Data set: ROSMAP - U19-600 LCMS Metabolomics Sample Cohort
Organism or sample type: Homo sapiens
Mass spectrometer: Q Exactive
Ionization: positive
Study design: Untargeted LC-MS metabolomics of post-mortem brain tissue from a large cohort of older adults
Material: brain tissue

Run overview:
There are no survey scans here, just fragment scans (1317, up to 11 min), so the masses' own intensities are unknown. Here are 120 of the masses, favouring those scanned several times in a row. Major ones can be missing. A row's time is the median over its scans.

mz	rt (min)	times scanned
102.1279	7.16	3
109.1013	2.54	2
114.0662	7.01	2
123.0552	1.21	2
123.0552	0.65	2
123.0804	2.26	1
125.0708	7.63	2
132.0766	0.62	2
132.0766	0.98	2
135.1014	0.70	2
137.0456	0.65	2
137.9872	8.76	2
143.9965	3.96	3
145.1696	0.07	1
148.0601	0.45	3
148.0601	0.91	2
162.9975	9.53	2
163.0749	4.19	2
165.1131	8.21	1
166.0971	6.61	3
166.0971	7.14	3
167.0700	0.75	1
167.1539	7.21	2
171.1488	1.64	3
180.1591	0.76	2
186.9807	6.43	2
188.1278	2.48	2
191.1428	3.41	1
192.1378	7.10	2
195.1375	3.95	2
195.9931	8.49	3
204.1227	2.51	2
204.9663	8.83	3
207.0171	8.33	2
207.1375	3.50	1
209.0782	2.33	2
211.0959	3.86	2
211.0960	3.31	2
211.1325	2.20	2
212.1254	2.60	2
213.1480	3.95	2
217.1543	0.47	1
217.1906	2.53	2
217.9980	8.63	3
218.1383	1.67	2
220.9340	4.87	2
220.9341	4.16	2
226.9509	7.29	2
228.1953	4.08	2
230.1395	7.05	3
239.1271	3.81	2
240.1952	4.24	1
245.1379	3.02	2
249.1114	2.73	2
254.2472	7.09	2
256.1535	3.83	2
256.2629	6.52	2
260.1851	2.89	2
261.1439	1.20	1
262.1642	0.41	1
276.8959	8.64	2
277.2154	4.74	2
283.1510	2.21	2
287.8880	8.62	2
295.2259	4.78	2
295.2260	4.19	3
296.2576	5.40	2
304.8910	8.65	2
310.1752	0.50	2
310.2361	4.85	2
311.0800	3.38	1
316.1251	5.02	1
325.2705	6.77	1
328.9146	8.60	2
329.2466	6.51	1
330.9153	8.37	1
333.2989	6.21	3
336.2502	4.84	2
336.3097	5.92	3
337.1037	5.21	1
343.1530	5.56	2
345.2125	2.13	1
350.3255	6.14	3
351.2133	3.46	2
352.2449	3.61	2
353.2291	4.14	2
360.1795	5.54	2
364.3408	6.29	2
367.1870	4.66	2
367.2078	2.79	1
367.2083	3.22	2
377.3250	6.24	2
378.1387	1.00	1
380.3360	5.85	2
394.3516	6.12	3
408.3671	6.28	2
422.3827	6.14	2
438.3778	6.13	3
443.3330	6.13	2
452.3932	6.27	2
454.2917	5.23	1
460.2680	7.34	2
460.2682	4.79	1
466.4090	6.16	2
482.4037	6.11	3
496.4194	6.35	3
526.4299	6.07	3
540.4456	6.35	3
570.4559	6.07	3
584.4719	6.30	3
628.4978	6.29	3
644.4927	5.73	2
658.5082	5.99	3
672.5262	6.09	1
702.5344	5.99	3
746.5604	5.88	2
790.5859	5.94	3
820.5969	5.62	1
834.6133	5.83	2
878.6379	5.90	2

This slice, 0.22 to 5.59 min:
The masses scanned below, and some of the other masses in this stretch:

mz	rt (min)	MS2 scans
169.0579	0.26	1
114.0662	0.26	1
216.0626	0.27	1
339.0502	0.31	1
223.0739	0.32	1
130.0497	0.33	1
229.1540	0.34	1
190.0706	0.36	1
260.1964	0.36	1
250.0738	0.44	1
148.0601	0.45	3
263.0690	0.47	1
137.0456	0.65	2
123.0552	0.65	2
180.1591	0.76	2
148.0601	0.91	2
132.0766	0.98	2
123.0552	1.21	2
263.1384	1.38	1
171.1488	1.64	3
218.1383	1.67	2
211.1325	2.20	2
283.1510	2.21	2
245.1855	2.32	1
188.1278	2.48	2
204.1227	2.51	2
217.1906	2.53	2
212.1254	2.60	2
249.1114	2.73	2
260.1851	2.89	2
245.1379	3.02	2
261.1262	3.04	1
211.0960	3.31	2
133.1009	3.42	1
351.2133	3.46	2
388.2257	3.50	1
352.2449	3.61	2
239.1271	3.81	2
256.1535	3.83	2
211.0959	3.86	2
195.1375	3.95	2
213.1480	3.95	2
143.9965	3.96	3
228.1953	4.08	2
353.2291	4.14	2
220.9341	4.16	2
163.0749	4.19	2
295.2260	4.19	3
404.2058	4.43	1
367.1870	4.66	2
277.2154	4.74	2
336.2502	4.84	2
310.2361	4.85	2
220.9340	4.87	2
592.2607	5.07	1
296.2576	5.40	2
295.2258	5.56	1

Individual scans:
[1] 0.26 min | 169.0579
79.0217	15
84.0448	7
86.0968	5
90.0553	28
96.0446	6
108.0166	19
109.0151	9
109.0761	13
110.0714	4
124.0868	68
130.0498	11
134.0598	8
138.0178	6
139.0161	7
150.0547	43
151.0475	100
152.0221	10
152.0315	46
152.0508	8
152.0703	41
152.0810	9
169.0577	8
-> Tentatively Glutamine, NC(=O)CCC(N)C(=O)O (C5H10N2O3, [M+Na]+).

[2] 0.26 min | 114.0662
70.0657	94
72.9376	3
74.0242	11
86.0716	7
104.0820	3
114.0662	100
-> Composition C4H8N3O+; not identified further.

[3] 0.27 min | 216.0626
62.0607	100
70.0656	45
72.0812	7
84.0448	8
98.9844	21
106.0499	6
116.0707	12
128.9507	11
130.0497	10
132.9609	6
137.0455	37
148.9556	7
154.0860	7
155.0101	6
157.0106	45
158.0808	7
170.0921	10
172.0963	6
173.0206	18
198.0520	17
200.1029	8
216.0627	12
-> [M+H]+ of C5H14NO6P, probably glycerol-3-phosphoethanolamine, NCCOP(=O)(O)OCC(O)CO.
Peak assignments:
- m/z 216.0627 C5H15NO6P+ (precursor)
- m/z 198.0520 C5H13NO5P+ loss of H2O
- m/z 173.0206 C3H10O6P+ loss of C2H5N
- m/z 155.0101 C3H8O5P+ loss of C2H7NO
- m/z 130.0497 C5H8NO3+
- m/z 116.0707 C5H10NO2+
- m/z 106.0499 C3H8NO3+
- m/z 98.9844 H4O4P+
- m/z 84.0448 C4H6NO+
- m/z 72.0812 C4H10N+
- m/z 70.0656 C4H8N+
- m/z 62.0607 C2H8NO+
Candidates for C5H14NO6P [M+H]+, with the chance of each:
- 0.83 glycerol-3-phosphoethanolamine, NCCOP(=O)(O)OCC(O)CO
- 0.17 none of these

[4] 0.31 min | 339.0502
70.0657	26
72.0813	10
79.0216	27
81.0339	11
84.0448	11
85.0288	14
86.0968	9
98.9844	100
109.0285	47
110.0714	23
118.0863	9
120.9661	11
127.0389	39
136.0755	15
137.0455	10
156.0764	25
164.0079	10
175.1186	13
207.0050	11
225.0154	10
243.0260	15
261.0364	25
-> Fragments with one fitting formula: 137.0455 C5H5N4O+, 136.0755 C8H10NO+, 127.0389 C6H7O3+, 118.0863 C5H12NO2+, 110.0714 C5H8N3+, 109.0285 C6H5O2+, 86.0968 C5H12N+. Formula: undetermined. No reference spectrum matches.

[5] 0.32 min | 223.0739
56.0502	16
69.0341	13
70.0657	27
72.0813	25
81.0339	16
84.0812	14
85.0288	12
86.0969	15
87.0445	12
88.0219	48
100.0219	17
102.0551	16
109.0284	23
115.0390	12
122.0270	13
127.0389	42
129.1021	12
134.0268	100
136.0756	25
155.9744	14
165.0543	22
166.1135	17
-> [M+H]+ of C7H14N2O4S; probably Cystathionine, NC(CCSCC(N)C(=O)O)C(=O)O or a near isomer. Class: Carboxylic acids and derivatives.
Peak assignments:
- m/z 134.0268 C4H8NO2S+ loss of C3H7NO2
- m/z 129.1021 C6H13N2O+ loss of CH2O3S
- m/z 127.0389 C6H7O3+
- m/z 122.0270 C3H8NO2S+
- m/z 115.0390 C5H7O3+
- m/z 109.0284 C6H5O2+
- m/z 102.0551 C4H8NO2+
- m/z 100.0219 C4H6NS+
- m/z 88.0219 C3H6NS+
- m/z 87.0445 C4H7O2+
- m/z 86.0969 C5H12N+
- m/z 85.0288 C4H5O2+
- m/z 84.0812 C5H10N+
- m/z 81.0339 C5H5O+
- m/z 72.0813 C4H10N+
- m/z 70.0657 C4H8N+
- m/z 69.0341 C4H5O+
- m/z 56.0502 C3H6N+
Candidates for C7H14N2O4S [M+H]+, with the chance of each:
- 0.45 Cystathionine, NC(CCSCC(N)C(=O)O)C(=O)O
- 0.55 none of these

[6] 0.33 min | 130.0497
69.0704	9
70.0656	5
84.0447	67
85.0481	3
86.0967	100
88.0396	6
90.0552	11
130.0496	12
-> Appears at about the same time as scan 1, and together they fit one molecule, C5H10N2O3, as [M+Na]+ there and [M+H-NH3]+ here. The ion is then C5H8NO3+.

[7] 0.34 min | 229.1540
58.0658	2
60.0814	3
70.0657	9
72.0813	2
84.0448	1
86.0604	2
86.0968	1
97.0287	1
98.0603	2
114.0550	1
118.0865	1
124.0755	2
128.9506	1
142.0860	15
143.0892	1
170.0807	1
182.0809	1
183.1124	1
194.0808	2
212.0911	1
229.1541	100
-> [M]+ of C11H21N2O3, probably Tmap, CC(C(=O)N1CCCC1C(=O)[O-])[N+](C)(C)C.
Peak assignments:
- m/z 229.1541 C11H21N2O3+ (precursor)
- m/z 183.1124 C9H15N2O2+ loss of C2H6O
- m/z 170.0807 C8H12NO3+ loss of C3H9N
- m/z 142.0860 C7H12NO2+ loss of C4H9NO
- m/z 124.0755 C7H10NO+
- m/z 118.0865 C5H12NO2+
- m/z 114.0550 C5H8NO2+
- m/z 98.0603 C5H8NO+
- m/z 97.0287 C5H5O2+
- m/z 86.0968 C5H12N+
- m/z 86.0604 C4H8NO+
- m/z 84.0448 C4H6NO+
- m/z 72.0813 C4H10N+
- m/z 70.0657 C4H8N+ pyrrolinium (proline/pyrrolidine immonium)
- m/z 60.0814 C3H10N+ protonated trimethylamine
- m/z 58.0658 C3H8N+
Candidates for C11H20N2O3 [M]+, with the chance of each:
- 0.79 Tmap, CC(C(=O)N1CCCC1C(=O)[O-])[N+](C)(C)C
- 0.21 none of these

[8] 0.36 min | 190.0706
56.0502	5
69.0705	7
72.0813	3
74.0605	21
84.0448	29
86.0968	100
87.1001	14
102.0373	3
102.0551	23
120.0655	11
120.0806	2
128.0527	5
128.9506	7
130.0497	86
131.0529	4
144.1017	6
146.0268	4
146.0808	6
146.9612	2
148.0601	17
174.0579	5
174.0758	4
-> Tentatively N-acetyl-dl-glutamic acid, CC(=O)NC(CCC(=O)O)C(=O)O (C7H11NO5, [M+H]+). Class: Carboxylic acids and derivatives.
Peak assignments:
- m/z 148.0601 C5H10NO4+ loss of C2H2O
- m/z 146.0808 C6H12NO3+ loss of CO2
- m/z 130.0497 C5H8NO3+ loss of C2H4O2
- m/z 120.0655 C4H10NO3+ loss of C3H2O2
- m/z 102.0551 C4H8NO2+ loss of C3H4O3
- m/z 84.0448 C4H6NO+
- m/z 74.0605 C3H8NO+
- m/z 69.0705 C5H9+
- m/z 56.0502 C3H6N+
Candidates for C7H11NO5 [M+H]+, with the chance of each:
- 0.60 N-acetyl-dl-glutamic acid, CC(=O)NC(CCC(=O)O)C(=O)O
- 0.40 none of these

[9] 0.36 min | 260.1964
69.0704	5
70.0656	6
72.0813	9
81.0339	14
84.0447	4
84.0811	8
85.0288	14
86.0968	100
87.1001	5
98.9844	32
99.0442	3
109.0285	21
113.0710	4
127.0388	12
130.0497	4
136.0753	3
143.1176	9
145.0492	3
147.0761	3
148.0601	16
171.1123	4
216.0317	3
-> Likely formula C12H25N3O3 ([M+H]+, ion C12H26N3O3+).
Peak assignments:
- m/z 171.1123 C8H15N2O2+ loss of C4H11NO
- m/z 143.1176 C7H15N2O+
- m/z 130.0497 C5H8NO3+
- m/z 127.0388 C6H7O3+
- m/z 109.0285 C6H5O2+
- m/z 86.0968 C5H12N+
- m/z 85.0288 C4H5O2+
- m/z 84.0811 C5H10N+
- m/z 81.0339 C5H5O+
- m/z 72.0813 C4H10N+
- m/z 70.0656 C4H8N+
- m/z 69.0704 C5H9+

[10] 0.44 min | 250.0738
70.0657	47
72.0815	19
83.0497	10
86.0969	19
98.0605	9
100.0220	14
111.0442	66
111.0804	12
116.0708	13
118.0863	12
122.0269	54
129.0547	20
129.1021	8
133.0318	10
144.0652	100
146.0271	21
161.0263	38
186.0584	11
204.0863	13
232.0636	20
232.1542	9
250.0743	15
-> Likely formula C9H15NO5S ([M+H]+, ion C9H16NO5S+). Class: Carboxylic acids and derivatives.
Peak assignments:
- m/z 250.0743 C9H16NO5S+ (precursor)
- m/z 232.0636 C9H14NO4S+ loss of H2O
- m/z 204.0863 C8H14NO5+ loss of CH2S
- m/z 186.0584 C8H12NO2S+ loss of CH2O2 + H2O
- m/z 161.0263 C6H9O3S+ loss of C3H7NO2
- m/z 146.0271 C5H8NO2S+
- m/z 144.0652 C6H10NO3+
- m/z 133.0318 C5H9O2S+
- m/z 129.0547 C6H9O3+
- m/z 122.0269 C3H8NO2S+
- m/z 118.0863 C5H12NO2+
- m/z 116.0708 C5H10NO2+
- m/z 111.0804 C7H11O+
- m/z 111.0442 C6H7O2+
- m/z 100.0220 C4H6NS+
- m/z 98.0605 C5H8NO+
- m/z 86.0969 C5H12N+
- m/z 83.0497 C5H7O+
- m/z 72.0815 C4H10N+
- m/z 70.0657 C4H8N+
Candidates for C9H15NO5S [M+H]+, with the chance of each:
- 0.12 CCC(=O)CC(SCC(N)C(=O)O)C(=O)O (in silico)
- 0.88 none of these

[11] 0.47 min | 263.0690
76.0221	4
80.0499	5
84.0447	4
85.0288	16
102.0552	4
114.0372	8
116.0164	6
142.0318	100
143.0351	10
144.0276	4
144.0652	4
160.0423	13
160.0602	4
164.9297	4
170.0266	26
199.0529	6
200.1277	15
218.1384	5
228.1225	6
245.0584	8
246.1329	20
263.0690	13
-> Composition C9H15N2O5S+; not identified further. Class: Carboxylic acids and derivatives.
Peak assignments:
- m/z 263.0690 C9H15N2O5S+ (precursor)
- m/z 245.0584 C9H13N2O4S+ loss of H2O
- m/z 199.0529 C8H11N2O2S+ loss of CH2O2 + H2O
- m/z 170.0266 C7H8NO2S+ loss of C2H7NO3
- m/z 160.0602 C6H10NO4+
- m/z 160.0423 C6H10NO2S+
- m/z 142.0318 C6H8NOS+
- m/z 116.0164 C4H6NOS+
- m/z 114.0372 C5H8NS+
- m/z 102.0552 C4H8NO2+
- m/z 85.0288 C4H5O2+
- m/z 84.0447 C4H6NO+
- m/z 80.0499 C5H6N+
- m/z 76.0221 C2H6NS+
Candidates for C9H16N2O6S [M+H-H2O]+, with the chance of each:
- 0.16 O=C(O)CCC(O)NC(CS)C(=O)NCC(=O)O (in silico)
- 0.84 none of these

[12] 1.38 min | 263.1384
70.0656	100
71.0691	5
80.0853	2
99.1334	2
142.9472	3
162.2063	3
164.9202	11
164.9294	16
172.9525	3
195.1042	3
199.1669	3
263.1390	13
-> Likely formula C14H18N2O3 ([M+H]+, ion C14H19N2O3+).
Peak assignments:
- m/z 263.1390 C14H19N2O3+ (precursor)
- m/z 70.0656 C4H8N+
Candidates for C14H18N2O3 [M+H]+, with the chance of each:
- 0.46 Prolylyphenylalanine, O=C(O)C(Cc1ccccc1)NC(=O)C1CCCN1
- 0.54 none of these

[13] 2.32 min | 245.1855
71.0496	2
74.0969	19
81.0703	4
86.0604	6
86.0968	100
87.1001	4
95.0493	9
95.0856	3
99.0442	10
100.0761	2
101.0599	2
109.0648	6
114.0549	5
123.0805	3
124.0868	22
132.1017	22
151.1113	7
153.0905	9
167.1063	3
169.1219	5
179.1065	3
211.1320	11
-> Likely formula C12H24N2O3 ([M+H]+, ion C12H25N2O3+). Class: Carboxylic acids and derivatives.
Peak assignments:
- m/z 169.1219 C10H17O2+ loss of C2H8N2O
- m/z 153.0905 C9H13O2+
- m/z 151.1113 C10H15O+
- m/z 132.1017 C6H14NO2+
- m/z 114.0549 C5H8NO2+
- m/z 109.0648 C7H9O+
- m/z 99.0442 C5H7O2+
- m/z 95.0493 C6H7O+
- m/z 86.0968 C5H12N+
- m/z 86.0604 C4H8NO+
- m/z 74.0969 C4H12N+
Candidates for C12H24N2O3 [M+H]+, with the chance of each:
- 0.15 Leucylleucine, CC(C)CC(N)C(=O)NC(CC(C)C)C(=O)O
- 0.04 2-(6-aminohexanoylamino)-4-methylpentanoic acid, CC(C)CC(NC(=O)CCCCCN)C(=O)O
- 0.03 H-Leu-Ile-OH, CCC(C)C(NC(=O)C(N)CC(C)C)C(=O)O
- 0.78 none of these

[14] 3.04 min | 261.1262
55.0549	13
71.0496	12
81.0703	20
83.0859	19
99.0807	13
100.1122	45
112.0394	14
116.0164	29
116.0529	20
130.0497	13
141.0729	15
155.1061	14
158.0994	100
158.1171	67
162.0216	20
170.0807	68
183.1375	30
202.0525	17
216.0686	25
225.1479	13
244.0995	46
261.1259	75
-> Likely formula C11H20N2O3S ([M+H]+, ion C11H21N2O3S+). Class: Carboxylic acids and derivatives.
Peak assignments:
- m/z 261.1259 C11H21N2O3S+ (precursor)
- m/z 244.0995 C11H18NO3S+ loss of NH3
- m/z 216.0686 C9H14NO3S+ loss of C2H7N
- m/z 202.0525 C8H12NO3S+ loss of C3H9N
- m/z 183.1375 C11H19O2+ loss of H2N2OS
- m/z 170.0807 C8H12NO3+ loss of C3H9NS
- m/z 162.0216 C5H8NO3S+ loss of C6H13N
- m/z 158.1171 C8H16NO2+
- m/z 158.0994 C8H16NS+
- m/z 155.1061 C9H15O2+
- m/z 141.0729 C8H13S+
- m/z 130.0497 C5H8NO3+
- m/z 116.0529 C5H10NS+
- m/z 116.0164 C4H6NOS+
- m/z 112.0394 C5H6NO2+
- m/z 100.1122 C6H14N+
- m/z 99.0807 C6H11O+
- m/z 83.0859 C6H11+
- m/z 81.0703 C6H9+
- m/z 71.0496 C4H7O+
- m/z 55.0549 C4H7+
Candidates for C11H20N2O3S [M+H]+, with the chance of each:
- 0.48 2-[(2-pentyl-1,3-thiazolidine-4-carbonyl)amino]acetic acid, CCCCCC1NC(C(=O)NCC(=O)O)CS1
- 0.52 none of these

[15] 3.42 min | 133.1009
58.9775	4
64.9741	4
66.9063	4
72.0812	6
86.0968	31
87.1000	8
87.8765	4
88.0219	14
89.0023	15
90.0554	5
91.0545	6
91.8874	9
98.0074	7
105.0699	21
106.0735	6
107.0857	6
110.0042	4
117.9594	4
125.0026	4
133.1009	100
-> Neutral losses: C2H4 to 105.0699, C3H6 to 91.0545. Fragments with one fitting formula: 107.0857 C8H11+, 105.0699 C8H9+, 91.0545 C7H7+. Formula: undetermined. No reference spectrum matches.

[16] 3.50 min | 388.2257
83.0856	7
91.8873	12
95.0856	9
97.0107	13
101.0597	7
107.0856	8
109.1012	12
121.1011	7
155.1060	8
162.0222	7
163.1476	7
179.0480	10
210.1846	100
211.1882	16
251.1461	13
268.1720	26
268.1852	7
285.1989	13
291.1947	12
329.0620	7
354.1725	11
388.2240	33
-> Fragments with one fitting formula: 163.1476 C12H19+, 121.1011 C9H13+, 109.1012 C8H13+, 107.0856 C8H11+, 101.0597 C5H9O2+, 95.0856 C7H11+, 83.0856 C6H11+. Ranked ion formulas (unconfirmed): C18H34N3O4S+ 0.43; C26H30NO2+ 0.17. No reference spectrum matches.

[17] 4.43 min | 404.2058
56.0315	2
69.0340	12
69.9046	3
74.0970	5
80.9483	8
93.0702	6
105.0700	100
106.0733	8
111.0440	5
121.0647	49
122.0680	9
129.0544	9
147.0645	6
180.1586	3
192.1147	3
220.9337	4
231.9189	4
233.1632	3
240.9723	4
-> Likely formula C22H26O6 ([M+NH4]+, ion C22H30NO6+).
Peak assignments:
- m/z 147.0645 C6H11O4+
- m/z 129.0544 C6H9O3+
- m/z 121.0647 C8H9O+
- m/z 111.0440 C6H7O2+
- m/z 105.0700 C8H9+
- m/z 93.0702 C7H9+
- m/z 69.0340 C4H5O+
Candidates for C22H26O6 [M+NH4]+, with the chance of each:
- 0.47 Cc1ccc(C2OC3COC(c4ccc(C)cc4)OC3C(C(O)CO)O2)cc1
- 0.09 Cc1ccc(C2OCC(C(O)C(O)C3COC(c4ccc(C)cc4)O3)O2)cc1
- 0.04 Cc1ccccc1C1OC2COC(c3ccccc3C)OC2C(C(O)CO)O1
- 0.03 Cc1ccc(C2OCC(C3OC(c4ccc(C)cc4)OC3C(O)CO)O2)cc1
- 0.37 none of these

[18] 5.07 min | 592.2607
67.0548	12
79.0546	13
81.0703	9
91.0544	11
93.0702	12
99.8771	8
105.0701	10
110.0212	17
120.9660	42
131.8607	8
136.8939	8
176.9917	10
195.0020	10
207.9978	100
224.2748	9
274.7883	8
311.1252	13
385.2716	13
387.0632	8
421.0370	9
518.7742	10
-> A weak lead: LPS 22:6, C28H44NO9P, [M+Na]+.
Peak assignments:
- m/z 207.9978 C3H8NNaO6P+
- m/z 195.0020 C3H9NaO6P+
- m/z 176.9917 C3H7NaO5P+
- m/z 110.0212 C3H5NNaO2+
- m/z 105.0701 C8H9+
- m/z 93.0702 C7H9+
- m/z 91.0544 C7H7+
- m/z 81.0703 C6H9+
- m/z 79.0546 C6H7+
- m/z 67.0548 C5H7+

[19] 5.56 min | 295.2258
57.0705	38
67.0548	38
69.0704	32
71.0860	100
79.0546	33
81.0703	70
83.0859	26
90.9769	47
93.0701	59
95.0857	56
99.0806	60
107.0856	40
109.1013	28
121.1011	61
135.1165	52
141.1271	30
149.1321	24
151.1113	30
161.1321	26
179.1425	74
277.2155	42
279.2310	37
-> Lipid FA 18:3;O (C18H30O3, [M+H]+), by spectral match. The places of the oxygens and of any double bond are not determined. Belongs to fatty acid.
Peak assignments:
- m/z 277.2155 C18H29O2+ loss of H2O
- m/z 179.1425 C12H19O+
- m/z 161.1321 C12H17+
- m/z 151.1113 C10H15O+
- m/z 149.1321 C11H17+
- m/z 135.1165 C10H15+
- m/z 121.1011 C9H13+
- m/z 109.1013 C8H13+
- m/z 107.0856 C8H11+
- m/z 99.0806 C6H11O+
- m/z 95.0857 C7H11+
- m/z 93.0701 C7H9+
- m/z 83.0859 C6H11+
- m/z 81.0703 C6H9+
- m/z 79.0546 C6H7+
- m/z 71.0860 C5H11+
- m/z 69.0704 C5H9+
- m/z 67.0548 C5H7+
- m/z 57.0705 C4H9+

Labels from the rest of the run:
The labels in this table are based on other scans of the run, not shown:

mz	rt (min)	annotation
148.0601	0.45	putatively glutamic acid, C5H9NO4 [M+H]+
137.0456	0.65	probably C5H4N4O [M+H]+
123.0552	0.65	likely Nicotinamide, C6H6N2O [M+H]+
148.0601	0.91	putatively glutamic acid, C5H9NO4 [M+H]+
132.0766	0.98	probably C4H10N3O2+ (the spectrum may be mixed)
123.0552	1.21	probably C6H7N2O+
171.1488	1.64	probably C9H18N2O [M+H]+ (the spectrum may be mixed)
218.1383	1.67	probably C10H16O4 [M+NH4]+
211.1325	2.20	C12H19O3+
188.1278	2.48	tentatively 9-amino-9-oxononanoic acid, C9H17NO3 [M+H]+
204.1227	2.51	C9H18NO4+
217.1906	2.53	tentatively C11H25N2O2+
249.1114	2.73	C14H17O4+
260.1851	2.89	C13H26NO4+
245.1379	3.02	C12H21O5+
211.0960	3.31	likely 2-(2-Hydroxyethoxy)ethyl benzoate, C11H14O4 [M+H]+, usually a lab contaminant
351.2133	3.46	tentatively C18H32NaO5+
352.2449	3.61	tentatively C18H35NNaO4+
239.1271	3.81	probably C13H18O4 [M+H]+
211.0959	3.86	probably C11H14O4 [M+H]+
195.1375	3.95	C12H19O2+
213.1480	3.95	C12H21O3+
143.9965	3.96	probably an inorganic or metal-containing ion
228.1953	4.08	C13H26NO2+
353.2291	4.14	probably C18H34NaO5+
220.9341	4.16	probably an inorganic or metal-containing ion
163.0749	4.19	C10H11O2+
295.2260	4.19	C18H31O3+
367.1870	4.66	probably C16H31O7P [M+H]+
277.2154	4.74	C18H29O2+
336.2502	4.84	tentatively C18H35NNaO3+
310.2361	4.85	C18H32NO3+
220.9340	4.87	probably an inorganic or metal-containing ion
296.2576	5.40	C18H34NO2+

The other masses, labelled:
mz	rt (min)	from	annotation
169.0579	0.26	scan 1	tentatively Glutamine, C5H10N2O3 [M+Na]+
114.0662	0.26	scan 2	probably C4H8N3O+
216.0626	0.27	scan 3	likely glycerol-3-phosphoethanolamine, C5H14NO6P [M+H]+
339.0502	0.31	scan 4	no label
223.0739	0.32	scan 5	likely Cystathionine or an isomer, C7H14N2O4S [M+H]+
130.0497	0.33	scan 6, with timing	probably [M+H-NH3]+ of the molecule that gives 169.0579 (tentatively Glutamine)
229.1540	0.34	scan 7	likely Tmap, C11H21N2O3 [M]+
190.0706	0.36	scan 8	tentatively N-acetyl-dl-glutamic acid, C7H11NO5 [M+H]+
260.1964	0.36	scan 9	probably C12H25N3O3 [M+H]+
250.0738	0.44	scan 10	probably C9H15NO5S [M+H]+
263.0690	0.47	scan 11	C9H15N2O5S+
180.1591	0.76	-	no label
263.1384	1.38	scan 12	probably C14H18N2O3 [M+H]+
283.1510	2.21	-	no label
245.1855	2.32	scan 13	probably C12H24N2O3 [M+H]+
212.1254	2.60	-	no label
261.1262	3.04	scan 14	probably C11H20N2O3S [M+H]+
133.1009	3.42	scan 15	no label
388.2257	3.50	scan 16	no label
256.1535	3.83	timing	probably [M+NH4]+ of the molecule that gives 239.1271 (C13H18O4)
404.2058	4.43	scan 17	probably C22H26O6 [M+NH4]+
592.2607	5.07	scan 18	tentatively LPS 22:6, C28H44NO9P [M+Na]+
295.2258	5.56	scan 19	putatively FA 18:3;O, C18H30O3 [M+H]+

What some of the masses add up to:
- At 0.26 min, 2 masses probably come from one molecule, tentatively Glutamine (C5H10N2O3): 169.0579 [M+Na]+ and 130.0497 [M+H-NH3]+.
- At 3.81 min, 2 masses probably come from one molecule, C13H18O4: 239.1271 [M+H]+ and 256.1535 [M+NH4]+.